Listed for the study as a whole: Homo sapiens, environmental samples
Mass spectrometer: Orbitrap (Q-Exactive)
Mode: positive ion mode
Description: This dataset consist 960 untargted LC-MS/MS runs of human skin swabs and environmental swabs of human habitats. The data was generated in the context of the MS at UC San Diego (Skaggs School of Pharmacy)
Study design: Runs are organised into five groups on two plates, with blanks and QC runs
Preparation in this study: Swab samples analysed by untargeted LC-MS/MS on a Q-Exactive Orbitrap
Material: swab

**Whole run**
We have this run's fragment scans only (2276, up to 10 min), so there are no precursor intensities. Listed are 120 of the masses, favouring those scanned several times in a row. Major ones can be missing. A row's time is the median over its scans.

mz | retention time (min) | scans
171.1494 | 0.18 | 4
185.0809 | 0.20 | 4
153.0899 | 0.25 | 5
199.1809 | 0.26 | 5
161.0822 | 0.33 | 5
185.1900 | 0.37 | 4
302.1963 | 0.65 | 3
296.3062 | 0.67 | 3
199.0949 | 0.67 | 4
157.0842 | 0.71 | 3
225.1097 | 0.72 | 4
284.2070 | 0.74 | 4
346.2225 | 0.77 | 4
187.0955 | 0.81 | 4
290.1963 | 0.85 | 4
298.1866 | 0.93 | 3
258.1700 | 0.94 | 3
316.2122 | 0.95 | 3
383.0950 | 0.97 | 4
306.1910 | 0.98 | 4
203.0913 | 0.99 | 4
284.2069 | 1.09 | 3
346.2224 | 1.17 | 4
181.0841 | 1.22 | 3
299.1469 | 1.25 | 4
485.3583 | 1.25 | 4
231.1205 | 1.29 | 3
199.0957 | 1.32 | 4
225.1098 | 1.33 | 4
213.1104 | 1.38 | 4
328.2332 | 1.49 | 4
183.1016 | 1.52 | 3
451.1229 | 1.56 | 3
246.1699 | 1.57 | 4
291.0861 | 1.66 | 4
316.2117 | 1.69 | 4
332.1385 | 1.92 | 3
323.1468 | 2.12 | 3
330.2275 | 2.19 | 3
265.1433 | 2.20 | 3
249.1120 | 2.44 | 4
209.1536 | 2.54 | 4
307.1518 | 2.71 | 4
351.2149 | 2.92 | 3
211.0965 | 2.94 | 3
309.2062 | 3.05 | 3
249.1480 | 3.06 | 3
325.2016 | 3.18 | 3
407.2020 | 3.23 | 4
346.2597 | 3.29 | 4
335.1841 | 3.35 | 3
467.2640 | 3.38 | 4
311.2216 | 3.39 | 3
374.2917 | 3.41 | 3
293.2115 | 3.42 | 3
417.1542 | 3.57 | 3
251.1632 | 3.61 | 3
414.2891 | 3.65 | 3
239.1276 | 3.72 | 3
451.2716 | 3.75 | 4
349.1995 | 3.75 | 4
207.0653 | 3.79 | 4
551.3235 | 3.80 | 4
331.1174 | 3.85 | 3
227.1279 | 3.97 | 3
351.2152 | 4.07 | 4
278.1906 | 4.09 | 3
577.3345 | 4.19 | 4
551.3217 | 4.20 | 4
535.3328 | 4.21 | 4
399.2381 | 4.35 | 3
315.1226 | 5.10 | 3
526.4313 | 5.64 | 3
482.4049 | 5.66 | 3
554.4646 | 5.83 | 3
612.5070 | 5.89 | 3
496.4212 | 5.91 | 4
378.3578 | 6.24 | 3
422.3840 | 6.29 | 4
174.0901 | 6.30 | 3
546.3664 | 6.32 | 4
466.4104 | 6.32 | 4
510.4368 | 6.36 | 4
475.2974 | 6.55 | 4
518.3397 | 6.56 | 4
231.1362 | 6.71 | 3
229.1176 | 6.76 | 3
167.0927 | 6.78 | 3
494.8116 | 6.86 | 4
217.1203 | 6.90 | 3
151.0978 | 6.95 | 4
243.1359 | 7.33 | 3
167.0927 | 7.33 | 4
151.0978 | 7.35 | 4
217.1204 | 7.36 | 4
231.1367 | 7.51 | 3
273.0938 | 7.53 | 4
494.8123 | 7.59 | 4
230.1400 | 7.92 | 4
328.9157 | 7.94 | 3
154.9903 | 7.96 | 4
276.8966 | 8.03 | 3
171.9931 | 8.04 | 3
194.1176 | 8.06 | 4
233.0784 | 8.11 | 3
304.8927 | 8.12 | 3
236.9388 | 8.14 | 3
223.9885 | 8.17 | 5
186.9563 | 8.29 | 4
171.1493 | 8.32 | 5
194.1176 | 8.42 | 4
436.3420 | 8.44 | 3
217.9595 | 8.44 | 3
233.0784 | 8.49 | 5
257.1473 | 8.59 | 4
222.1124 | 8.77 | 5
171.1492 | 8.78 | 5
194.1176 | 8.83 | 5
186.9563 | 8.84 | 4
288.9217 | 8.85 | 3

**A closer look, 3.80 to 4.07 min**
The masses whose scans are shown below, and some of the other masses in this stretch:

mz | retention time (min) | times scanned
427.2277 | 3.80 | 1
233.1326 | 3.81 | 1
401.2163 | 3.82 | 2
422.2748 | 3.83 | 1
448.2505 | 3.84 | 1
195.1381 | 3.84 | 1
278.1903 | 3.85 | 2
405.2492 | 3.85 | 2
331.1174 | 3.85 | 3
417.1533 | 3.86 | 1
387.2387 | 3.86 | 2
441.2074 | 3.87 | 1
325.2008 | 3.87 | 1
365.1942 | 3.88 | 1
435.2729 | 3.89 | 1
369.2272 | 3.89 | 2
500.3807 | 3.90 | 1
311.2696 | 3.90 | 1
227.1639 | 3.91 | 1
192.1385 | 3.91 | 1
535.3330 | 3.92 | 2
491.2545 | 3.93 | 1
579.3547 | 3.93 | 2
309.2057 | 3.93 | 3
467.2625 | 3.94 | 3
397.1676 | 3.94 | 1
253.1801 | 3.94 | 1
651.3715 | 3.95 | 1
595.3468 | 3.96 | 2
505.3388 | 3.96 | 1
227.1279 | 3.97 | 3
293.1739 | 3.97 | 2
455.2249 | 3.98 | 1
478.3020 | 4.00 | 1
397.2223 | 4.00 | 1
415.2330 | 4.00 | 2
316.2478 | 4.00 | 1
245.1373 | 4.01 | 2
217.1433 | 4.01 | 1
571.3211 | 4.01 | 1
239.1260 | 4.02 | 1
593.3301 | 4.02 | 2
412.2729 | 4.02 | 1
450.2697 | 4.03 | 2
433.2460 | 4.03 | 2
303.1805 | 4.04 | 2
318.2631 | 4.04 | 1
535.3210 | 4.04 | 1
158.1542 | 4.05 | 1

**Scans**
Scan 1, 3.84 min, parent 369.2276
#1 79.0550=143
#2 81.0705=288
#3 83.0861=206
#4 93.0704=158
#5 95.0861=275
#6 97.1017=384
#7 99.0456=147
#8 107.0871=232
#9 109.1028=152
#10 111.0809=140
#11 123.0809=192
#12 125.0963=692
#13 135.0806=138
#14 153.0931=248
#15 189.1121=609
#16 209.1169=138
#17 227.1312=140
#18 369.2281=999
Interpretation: The ion is C20H33O6+.
Annotated peaks: 369.2281: C20H33O6+ (precursor) | 209.1169: C12H17O3+ | 189.1121: C9H17O4+ | 135.0806: C9H11O+ | 111.0809: C7H11O+ | 97.1017: C7H13+ | 95.0861: C7H11+ | 93.0704: C7H9+ | 83.0861: C6H11+ | 81.0705: C6H9+ | 79.0550: C6H7+

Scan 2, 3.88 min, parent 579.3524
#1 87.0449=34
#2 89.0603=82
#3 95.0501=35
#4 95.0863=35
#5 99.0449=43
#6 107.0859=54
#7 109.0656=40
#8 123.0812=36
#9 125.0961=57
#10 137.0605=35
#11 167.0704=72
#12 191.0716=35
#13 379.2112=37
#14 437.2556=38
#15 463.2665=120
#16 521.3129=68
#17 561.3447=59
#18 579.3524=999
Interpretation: Ion formula probably C32H51O9+. A better scan would help confirm this.
Annotated peaks: 579.3524: C32H51O9+ (precursor) | 561.3447: C32H49O8+ (loss of H2O) | 521.3129: C29H45O8+ (loss of C3H6O) | 437.2556: C24H37O7+ | 379.2112: C21H31O6+ | 167.0704: C9H11O3+ | 137.0605: C8H9O2+ | 109.0656: C7H9O+ | 107.0859: C8H11+ | 99.0449: C5H7O2+ | 95.0863: C7H11+ | 95.0501: C6H7O+ | 87.0449: C4H7O2+

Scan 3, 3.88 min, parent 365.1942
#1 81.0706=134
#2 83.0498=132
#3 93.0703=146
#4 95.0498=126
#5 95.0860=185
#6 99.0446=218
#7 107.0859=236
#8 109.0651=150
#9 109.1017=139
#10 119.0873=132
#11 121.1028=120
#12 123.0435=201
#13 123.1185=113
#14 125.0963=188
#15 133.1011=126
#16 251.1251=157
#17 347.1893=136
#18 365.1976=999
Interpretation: Ion formula probably C20H29O6+.

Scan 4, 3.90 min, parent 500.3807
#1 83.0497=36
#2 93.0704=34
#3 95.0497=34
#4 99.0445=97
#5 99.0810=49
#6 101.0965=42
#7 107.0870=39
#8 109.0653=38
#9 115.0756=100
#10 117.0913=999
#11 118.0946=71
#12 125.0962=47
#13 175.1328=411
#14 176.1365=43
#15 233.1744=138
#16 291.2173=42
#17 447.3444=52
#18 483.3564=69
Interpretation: Likely PPG (8), CC(O)COC(C)COC(C)COC(C)COC(C)COC(C)COC(C)COC(C)CO (C24H50O9, [M+NH4]+). Class: Organooxygen compounds.
Chance of each structure for C24H50O9 [M+NH4]+: PPG (8), CC(O)COC(C)COC(C)COC(C)COC(C)COC(C)COC(C)COC(C)CO, p=73% | OCCCOCCCOCCCOCCCOCCCOCCCOCCCOCCCO, p=5% | CC(O)COC(C)COC(C)COC(C)COCC(C)OCC(C)OCC(C)OCC(C)O, p=4% | not listed, p=18%
Annotated peaks: 233.1744: C12H25O4+ | 175.1328: C9H19O3+ | 117.0913: C6H13O2+ | 115.0756: C6H11O2+ | 101.0965: C6H13O+ | 99.0810: C6H11O+ | 99.0445: C5H7O2+

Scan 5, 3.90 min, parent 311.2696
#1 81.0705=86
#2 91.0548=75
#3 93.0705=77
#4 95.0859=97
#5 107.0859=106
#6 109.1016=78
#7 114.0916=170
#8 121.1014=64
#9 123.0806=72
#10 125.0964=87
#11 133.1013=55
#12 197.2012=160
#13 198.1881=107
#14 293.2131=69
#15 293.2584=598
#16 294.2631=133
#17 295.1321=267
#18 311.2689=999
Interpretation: Ion formula probably C18H35N2O2+. A better scan would help confirm this.
Annotated peaks: 311.2689: C18H35N2O2+ (precursor) | 293.2584: C18H33N2O+ (loss of H2O) | 197.2012: C12H25N2+ | 133.1013: C10H13+ | 121.1014: C9H13+ | 114.0916: C6H12NO+ | 109.1016: C8H13+ | 107.0859: C8H11+ | 95.0859: C7H11+ | 93.0705: C7H9+ | 91.0548: C7H7+ | 81.0705: C6H9+

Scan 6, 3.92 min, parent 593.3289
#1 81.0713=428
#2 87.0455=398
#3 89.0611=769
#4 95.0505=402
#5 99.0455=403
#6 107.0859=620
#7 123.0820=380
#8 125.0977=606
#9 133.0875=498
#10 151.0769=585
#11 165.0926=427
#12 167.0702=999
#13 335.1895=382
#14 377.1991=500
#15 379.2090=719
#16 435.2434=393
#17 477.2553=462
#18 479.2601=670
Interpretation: Low-mass fragments fit 107.0859 C8H11+. No formula scored well. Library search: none.

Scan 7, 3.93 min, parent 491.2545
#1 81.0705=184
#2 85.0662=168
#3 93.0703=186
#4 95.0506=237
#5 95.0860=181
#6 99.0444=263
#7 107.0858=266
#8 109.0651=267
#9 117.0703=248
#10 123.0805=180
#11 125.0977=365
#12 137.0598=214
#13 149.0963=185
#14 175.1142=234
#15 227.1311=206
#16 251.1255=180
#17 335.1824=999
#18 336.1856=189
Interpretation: Low-mass fragments fit 149.0963 C10H13O+, 117.0703 C9H9+, 109.0651 C7H9O+, 107.0858 C8H11+, 99.0444 C5H7O2+, 95.0860 C7H11+, 93.0703 C7H9+, 81.0705 C6H9+. No formula scored well. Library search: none.

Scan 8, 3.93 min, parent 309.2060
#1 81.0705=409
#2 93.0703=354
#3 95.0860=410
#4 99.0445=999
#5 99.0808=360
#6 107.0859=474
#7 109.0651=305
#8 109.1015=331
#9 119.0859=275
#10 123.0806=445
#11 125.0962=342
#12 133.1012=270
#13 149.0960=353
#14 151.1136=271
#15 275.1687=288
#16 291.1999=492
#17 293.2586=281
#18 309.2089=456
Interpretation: The ion is C18H29O4+.
Annotated peaks: 309.2089: C18H29O4+ (precursor) | 149.0960: C10H13O+ | 133.1012: C10H13+ | 119.0859: C9H11+ | 109.1015: C8H13+ | 109.0651: C7H9O+ | 107.0859: C8H11+ | 99.0808: C6H11O+ | 99.0445: C5H7O2+ | 95.0860: C7H11+ | 93.0703: C7H9+ | 81.0705: C6H9+

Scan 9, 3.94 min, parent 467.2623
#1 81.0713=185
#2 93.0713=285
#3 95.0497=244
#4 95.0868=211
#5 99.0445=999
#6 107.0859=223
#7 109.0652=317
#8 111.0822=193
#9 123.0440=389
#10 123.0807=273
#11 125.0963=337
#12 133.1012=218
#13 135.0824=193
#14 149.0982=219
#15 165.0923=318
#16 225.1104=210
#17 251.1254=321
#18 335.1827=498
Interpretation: Low-mass fragments fit 133.1012 C10H13+, 109.0652 C7H9O+, 107.0859 C8H11+, 99.0445 C5H7O2+, 95.0497 C6H7O+. No formula scored well. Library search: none.

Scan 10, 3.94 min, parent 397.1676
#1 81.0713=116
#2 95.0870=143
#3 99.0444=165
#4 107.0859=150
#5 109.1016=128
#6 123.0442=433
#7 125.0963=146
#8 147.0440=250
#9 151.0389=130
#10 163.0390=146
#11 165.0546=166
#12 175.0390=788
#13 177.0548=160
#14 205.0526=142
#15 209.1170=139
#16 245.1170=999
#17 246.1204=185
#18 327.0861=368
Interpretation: Tentative formulas, best first: C20H29O6S+, score 0.51. If right, neutral C20H28O6S, [M+H]+. Under C20H29O6S+: assigned ions: 245.1170 C15H17O3+, 209.1170 C12H17O3+, 205.0526 C8H13O4S+, 177.0548 C10H9O3+, 175.0390 C10H7O3+, 165.0546 C9H9O3+, 163.0390 C9H7O3+, 151.0389 C8H7O3+, 147.0440 C9H7O2+, 123.0442 C7H7O2+, 109.1016 C8H13+, 107.0859 C8H11+, 99.0444 C5H7O2+. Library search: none.

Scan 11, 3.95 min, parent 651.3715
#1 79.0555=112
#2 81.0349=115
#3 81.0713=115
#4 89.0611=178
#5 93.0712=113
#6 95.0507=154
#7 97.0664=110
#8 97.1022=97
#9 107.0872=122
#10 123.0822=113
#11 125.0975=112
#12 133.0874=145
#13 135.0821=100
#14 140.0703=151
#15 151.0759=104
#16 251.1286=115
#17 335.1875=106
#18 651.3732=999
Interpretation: Low-mass fragments fit 151.0759 C9H11O2+. No formula scored well. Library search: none.

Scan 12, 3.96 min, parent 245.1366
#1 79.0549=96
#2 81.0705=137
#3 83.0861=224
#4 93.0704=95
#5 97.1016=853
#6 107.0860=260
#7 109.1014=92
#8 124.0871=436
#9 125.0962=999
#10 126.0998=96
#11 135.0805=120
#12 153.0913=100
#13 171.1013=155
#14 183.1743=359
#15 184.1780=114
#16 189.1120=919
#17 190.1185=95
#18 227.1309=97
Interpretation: Low-mass fragments fit 124.0871 C6H10N3+, 109.1014 C8H13+, 107.0860 C8H11+, 93.0704 C7H9+, 83.0861 C6H11+, 81.0705 C6H9+, 79.0549 C6H7+. No formula scored well. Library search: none.

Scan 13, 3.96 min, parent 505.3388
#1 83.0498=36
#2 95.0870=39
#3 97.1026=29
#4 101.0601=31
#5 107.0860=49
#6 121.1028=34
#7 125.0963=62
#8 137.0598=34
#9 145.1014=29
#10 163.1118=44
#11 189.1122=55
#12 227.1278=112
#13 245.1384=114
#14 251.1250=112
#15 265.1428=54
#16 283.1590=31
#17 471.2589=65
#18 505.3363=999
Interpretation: Low-mass fragments fit 163.1118 C11H15O+, 145.1014 C11H13+, 107.0860 C8H11+, 101.0601 C5H9O2+, 83.0498 C5H7O+. No formula scored well. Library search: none.

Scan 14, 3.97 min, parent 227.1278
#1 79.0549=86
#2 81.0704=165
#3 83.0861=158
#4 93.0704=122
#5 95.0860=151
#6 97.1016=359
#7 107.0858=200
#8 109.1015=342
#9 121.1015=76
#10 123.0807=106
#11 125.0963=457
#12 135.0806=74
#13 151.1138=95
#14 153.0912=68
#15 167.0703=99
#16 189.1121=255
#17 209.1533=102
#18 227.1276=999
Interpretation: The ion is C12H19O4+. May be an in-source fragment.
Annotated peaks: 227.1276: C12H19O4+ (precursor) | 189.1121: C9H17O4+ (loss of C3H2) | 167.0703: C9H11O3+ (loss of C3H8O) | 153.0912: C9H13O2+ (loss of C3H6O2) | 135.0806: C9H11O+ (loss of C3H8O3) | 121.1015: C9H13+ | 109.1015: C8H13+ | 107.0858: C8H11+ | 97.1016: C7H13+ | 95.0860: C7H11+ | 93.0704: C7H9+ | 83.0861: C6H11+ | 81.0704: C6H9+ | 79.0549: C6H7+

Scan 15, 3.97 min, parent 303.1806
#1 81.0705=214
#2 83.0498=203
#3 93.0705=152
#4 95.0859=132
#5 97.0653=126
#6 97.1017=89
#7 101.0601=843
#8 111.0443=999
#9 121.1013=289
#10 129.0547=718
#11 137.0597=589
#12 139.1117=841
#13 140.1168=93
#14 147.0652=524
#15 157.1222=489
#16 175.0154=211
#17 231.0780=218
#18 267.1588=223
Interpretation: The ion is C15H27O6+.
Annotated peaks: 267.1588: C15H23O4+ (loss of 2 H2O) | 157.1222: C9H17O2+ | 147.0652: C6H11O4+ | 139.1117: C9H15O+ | 137.0597: C8H9O2+ | 129.0547: C6H9O3+ | 121.1013: C9H13+ | 111.0443: C6H7O2+ | 101.0601: C5H9O2+ | 97.1017: C7H13+ | 97.0653: C6H9O+ | 95.0859: C7H11+ | 93.0705: C7H9+ | 83.0498: C5H7O+ | 81.0705: C6H9+

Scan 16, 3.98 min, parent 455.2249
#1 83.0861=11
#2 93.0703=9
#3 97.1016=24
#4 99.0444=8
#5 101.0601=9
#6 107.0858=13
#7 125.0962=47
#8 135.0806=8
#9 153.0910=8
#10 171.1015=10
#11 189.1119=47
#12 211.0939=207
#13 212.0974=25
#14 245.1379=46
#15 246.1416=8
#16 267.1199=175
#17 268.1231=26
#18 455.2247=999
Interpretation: Ion formula probably C21H36NaO9+.
Annotated peaks: 455.2247: C21H36NaO9+ (precursor) | 267.1199: C12H20NaO5+ | 245.1379: C12H21O5+ | 211.0939: C9H16NaO4+ | 189.1119: C9H17O4+ | 171.1015: C9H15O3+ | 107.0858: C8H11+ | 101.0601: C5H9O2+ | 97.1016: C7H13+ | 93.0703: C7H9+ | 83.0861: C6H11+

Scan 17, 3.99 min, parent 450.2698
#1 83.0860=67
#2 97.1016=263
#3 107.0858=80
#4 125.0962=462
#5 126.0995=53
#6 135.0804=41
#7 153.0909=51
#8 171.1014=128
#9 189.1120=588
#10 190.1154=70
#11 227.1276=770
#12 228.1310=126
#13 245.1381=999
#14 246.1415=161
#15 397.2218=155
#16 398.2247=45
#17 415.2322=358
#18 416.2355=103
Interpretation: Ion formula probably C21H40NO9+.
Annotated peaks: 415.2322: C21H35O8+ (loss of H2O + NH3) | 397.2218: C21H33O7+ (loss of 2 H2O + NH3) | 245.1381: C12H21O5+ | 227.1276: C12H19O4+ | 189.1120: C9H17O4+ | 171.1014: C9H15O3+ | 153.0909: C9H13O2+ | 135.0804: C9H11O+ | 107.0858: C8H11+ | 97.1016: C7H13+ | 83.0860: C6H11+

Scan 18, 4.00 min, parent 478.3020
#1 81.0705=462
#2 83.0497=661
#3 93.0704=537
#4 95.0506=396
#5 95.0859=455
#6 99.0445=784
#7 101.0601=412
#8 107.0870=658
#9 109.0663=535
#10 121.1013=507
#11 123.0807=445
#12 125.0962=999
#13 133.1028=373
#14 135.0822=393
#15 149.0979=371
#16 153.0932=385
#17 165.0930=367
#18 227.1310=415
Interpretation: Ion formula probably C23H44NO9+.

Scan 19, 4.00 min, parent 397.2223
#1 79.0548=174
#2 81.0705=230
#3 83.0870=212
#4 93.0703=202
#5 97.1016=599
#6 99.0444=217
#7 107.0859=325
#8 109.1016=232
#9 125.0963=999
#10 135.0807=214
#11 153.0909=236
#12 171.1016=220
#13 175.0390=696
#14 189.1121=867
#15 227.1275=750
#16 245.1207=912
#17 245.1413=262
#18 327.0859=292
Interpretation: Low-mass fragments fit 135.0807 C9H11O+, 109.1016 C8H13+, 107.0859 C8H11+, 99.0444 C5H7O2+, 97.1016 C7H13+, 93.0703 C7H9+, 81.0705 C6H9+, 79.0548 C6H7+. No formula scored well. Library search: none.

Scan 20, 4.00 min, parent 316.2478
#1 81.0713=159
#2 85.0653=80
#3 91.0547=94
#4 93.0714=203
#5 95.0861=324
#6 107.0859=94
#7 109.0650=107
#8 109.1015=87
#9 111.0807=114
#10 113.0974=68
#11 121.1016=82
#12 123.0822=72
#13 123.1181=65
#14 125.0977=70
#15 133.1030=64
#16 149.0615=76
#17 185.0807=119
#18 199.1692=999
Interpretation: C17H34NO4+; most likely C17H30O4 as [M+NH4]+. No structure assigned.
Annotated peaks: 199.1692: C12H23O2+ | 121.1016: C9H13+ | 111.0807: C7H11O+ | 109.1015: C8H13+ | 109.0650: C7H9O+ | 107.0859: C8H11+ | 95.0861: C7H11+ | 91.0547: C7H7+ | 85.0653: C5H9O+

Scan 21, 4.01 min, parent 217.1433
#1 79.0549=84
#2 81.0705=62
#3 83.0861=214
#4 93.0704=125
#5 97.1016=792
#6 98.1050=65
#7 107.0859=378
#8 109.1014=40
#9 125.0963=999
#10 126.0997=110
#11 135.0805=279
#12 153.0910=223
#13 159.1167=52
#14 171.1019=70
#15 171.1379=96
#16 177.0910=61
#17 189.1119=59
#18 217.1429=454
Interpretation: Tentatively azelaic acid monoethyl ester, CCOC(=O)CCCCCCCC(=O)O (C11H20O4, [M+H]+).
Chance of each structure for C11H20O4 [M+H]+: azelaic acid monoethyl ester, CCOC(=O)CCCCCCCC(=O)O, p=55% | Undecanedioic acid, O=C(O)CCCCCCCCCC(=O)O, p=3% | not listed, p=42%
Annotated peaks: 217.1429: C11H21O4+ (precursor) | 189.1119: C9H17O4+ (loss of C2H4) | 171.1379: C10H19O2+ (loss of CH2O2) | 171.1019: C9H15O3+ (loss of C2H6O) | 153.0910: C9H13O2+ | 135.0805: C9H11O+ | 109.1014: C8H13+ | 107.0859: C8H11+ | 97.1016: C7H13+ | 93.0704: C7H9+ | 83.0861: C6H11+ | 81.0705: C6H9+ | 79.0549: C6H7+

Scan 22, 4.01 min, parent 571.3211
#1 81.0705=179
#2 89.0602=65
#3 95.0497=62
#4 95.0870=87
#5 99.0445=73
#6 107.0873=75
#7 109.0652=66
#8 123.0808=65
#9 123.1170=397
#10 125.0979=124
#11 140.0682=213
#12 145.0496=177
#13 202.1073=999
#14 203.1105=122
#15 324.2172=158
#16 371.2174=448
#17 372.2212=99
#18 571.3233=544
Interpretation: Low-mass fragments fit 123.1170 C9H15+, 109.0652 C7H9O+, 99.0445 C5H7O2+, 95.0497 C6H7O+, 89.0602 C4H9O2+, 81.0705 C6H9+. No formula scored well. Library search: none.

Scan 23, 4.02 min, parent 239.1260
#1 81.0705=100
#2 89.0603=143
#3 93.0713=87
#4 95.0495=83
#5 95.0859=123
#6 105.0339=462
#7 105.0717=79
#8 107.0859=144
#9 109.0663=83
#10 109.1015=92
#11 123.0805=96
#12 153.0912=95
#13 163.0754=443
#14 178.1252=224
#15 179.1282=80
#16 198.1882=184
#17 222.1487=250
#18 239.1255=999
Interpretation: Elutes with scan 21, and the two masses fit one molecule, C11H20O4, as [M+H]+ there and [M+Na]+ here. The ion is then C11H20NaO4+.

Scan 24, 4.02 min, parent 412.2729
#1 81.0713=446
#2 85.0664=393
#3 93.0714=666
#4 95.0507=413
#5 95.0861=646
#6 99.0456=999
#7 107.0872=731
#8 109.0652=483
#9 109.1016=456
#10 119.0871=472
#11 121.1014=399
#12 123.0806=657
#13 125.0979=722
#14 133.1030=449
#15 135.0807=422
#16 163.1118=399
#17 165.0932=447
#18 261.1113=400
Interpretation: Low-mass fragments fit 135.0807 C9H11O+, 121.1014 C9H13+, 109.1016 C8H13+, 109.0652 C7H9O+, 95.0861 C7H11+. No formula scored well. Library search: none.

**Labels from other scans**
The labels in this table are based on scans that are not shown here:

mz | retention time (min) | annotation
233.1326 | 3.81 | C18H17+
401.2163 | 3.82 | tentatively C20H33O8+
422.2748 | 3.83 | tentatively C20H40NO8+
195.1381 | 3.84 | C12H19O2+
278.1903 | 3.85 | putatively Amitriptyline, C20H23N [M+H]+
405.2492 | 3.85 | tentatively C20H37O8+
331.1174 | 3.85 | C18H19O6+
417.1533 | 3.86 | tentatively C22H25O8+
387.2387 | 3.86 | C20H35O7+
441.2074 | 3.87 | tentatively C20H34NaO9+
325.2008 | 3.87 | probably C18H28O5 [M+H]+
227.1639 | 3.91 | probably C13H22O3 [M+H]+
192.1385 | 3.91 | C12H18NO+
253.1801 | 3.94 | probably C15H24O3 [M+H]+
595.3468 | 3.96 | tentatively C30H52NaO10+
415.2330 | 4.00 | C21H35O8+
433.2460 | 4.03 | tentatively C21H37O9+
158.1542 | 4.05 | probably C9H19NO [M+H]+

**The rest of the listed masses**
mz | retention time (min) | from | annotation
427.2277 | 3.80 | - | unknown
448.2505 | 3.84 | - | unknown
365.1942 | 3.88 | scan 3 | tentatively C20H29O6+
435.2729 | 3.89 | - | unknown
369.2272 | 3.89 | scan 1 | C20H33O6+
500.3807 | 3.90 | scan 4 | likely PPG (8), C24H50O9 [M+NH4]+, usually a lab contaminant
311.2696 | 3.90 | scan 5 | tentatively C18H35N2O2+
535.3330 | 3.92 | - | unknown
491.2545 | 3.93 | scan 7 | unknown
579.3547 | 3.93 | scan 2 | tentatively C32H51O9+
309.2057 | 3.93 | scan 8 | C18H29O4+
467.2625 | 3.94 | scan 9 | unknown
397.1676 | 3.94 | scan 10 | unknown
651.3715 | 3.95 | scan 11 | unknown
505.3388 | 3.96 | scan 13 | unknown
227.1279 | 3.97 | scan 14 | C12H19O4+
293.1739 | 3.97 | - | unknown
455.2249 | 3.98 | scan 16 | tentatively C21H36NaO9+
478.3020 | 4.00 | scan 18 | tentatively C23H44NO9+
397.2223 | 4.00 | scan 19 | unknown
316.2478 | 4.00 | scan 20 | probably C17H30O4 [M+NH4]+
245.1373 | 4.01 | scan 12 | unknown
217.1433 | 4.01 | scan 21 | tentatively azelaic acid monoethyl ester, C11H20O4 [M+H]+
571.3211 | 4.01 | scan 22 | unknown
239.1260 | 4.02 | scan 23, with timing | probably [M+Na]+ of the molecule that gives 217.1433 (tentatively azelaic acid monoethyl ester)
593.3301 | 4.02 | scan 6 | unknown
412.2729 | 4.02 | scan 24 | unknown
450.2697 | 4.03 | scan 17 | tentatively C21H40NO9+
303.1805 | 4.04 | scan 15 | C15H27O6+
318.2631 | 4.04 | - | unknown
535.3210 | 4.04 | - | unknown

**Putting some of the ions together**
- At 4.01 min, 2 masses probably come from one molecule, tentatively azelaic acid monoethyl ester (C11H20O4): 217.1433 [M+H]+ and 239.1260 [M+Na]+.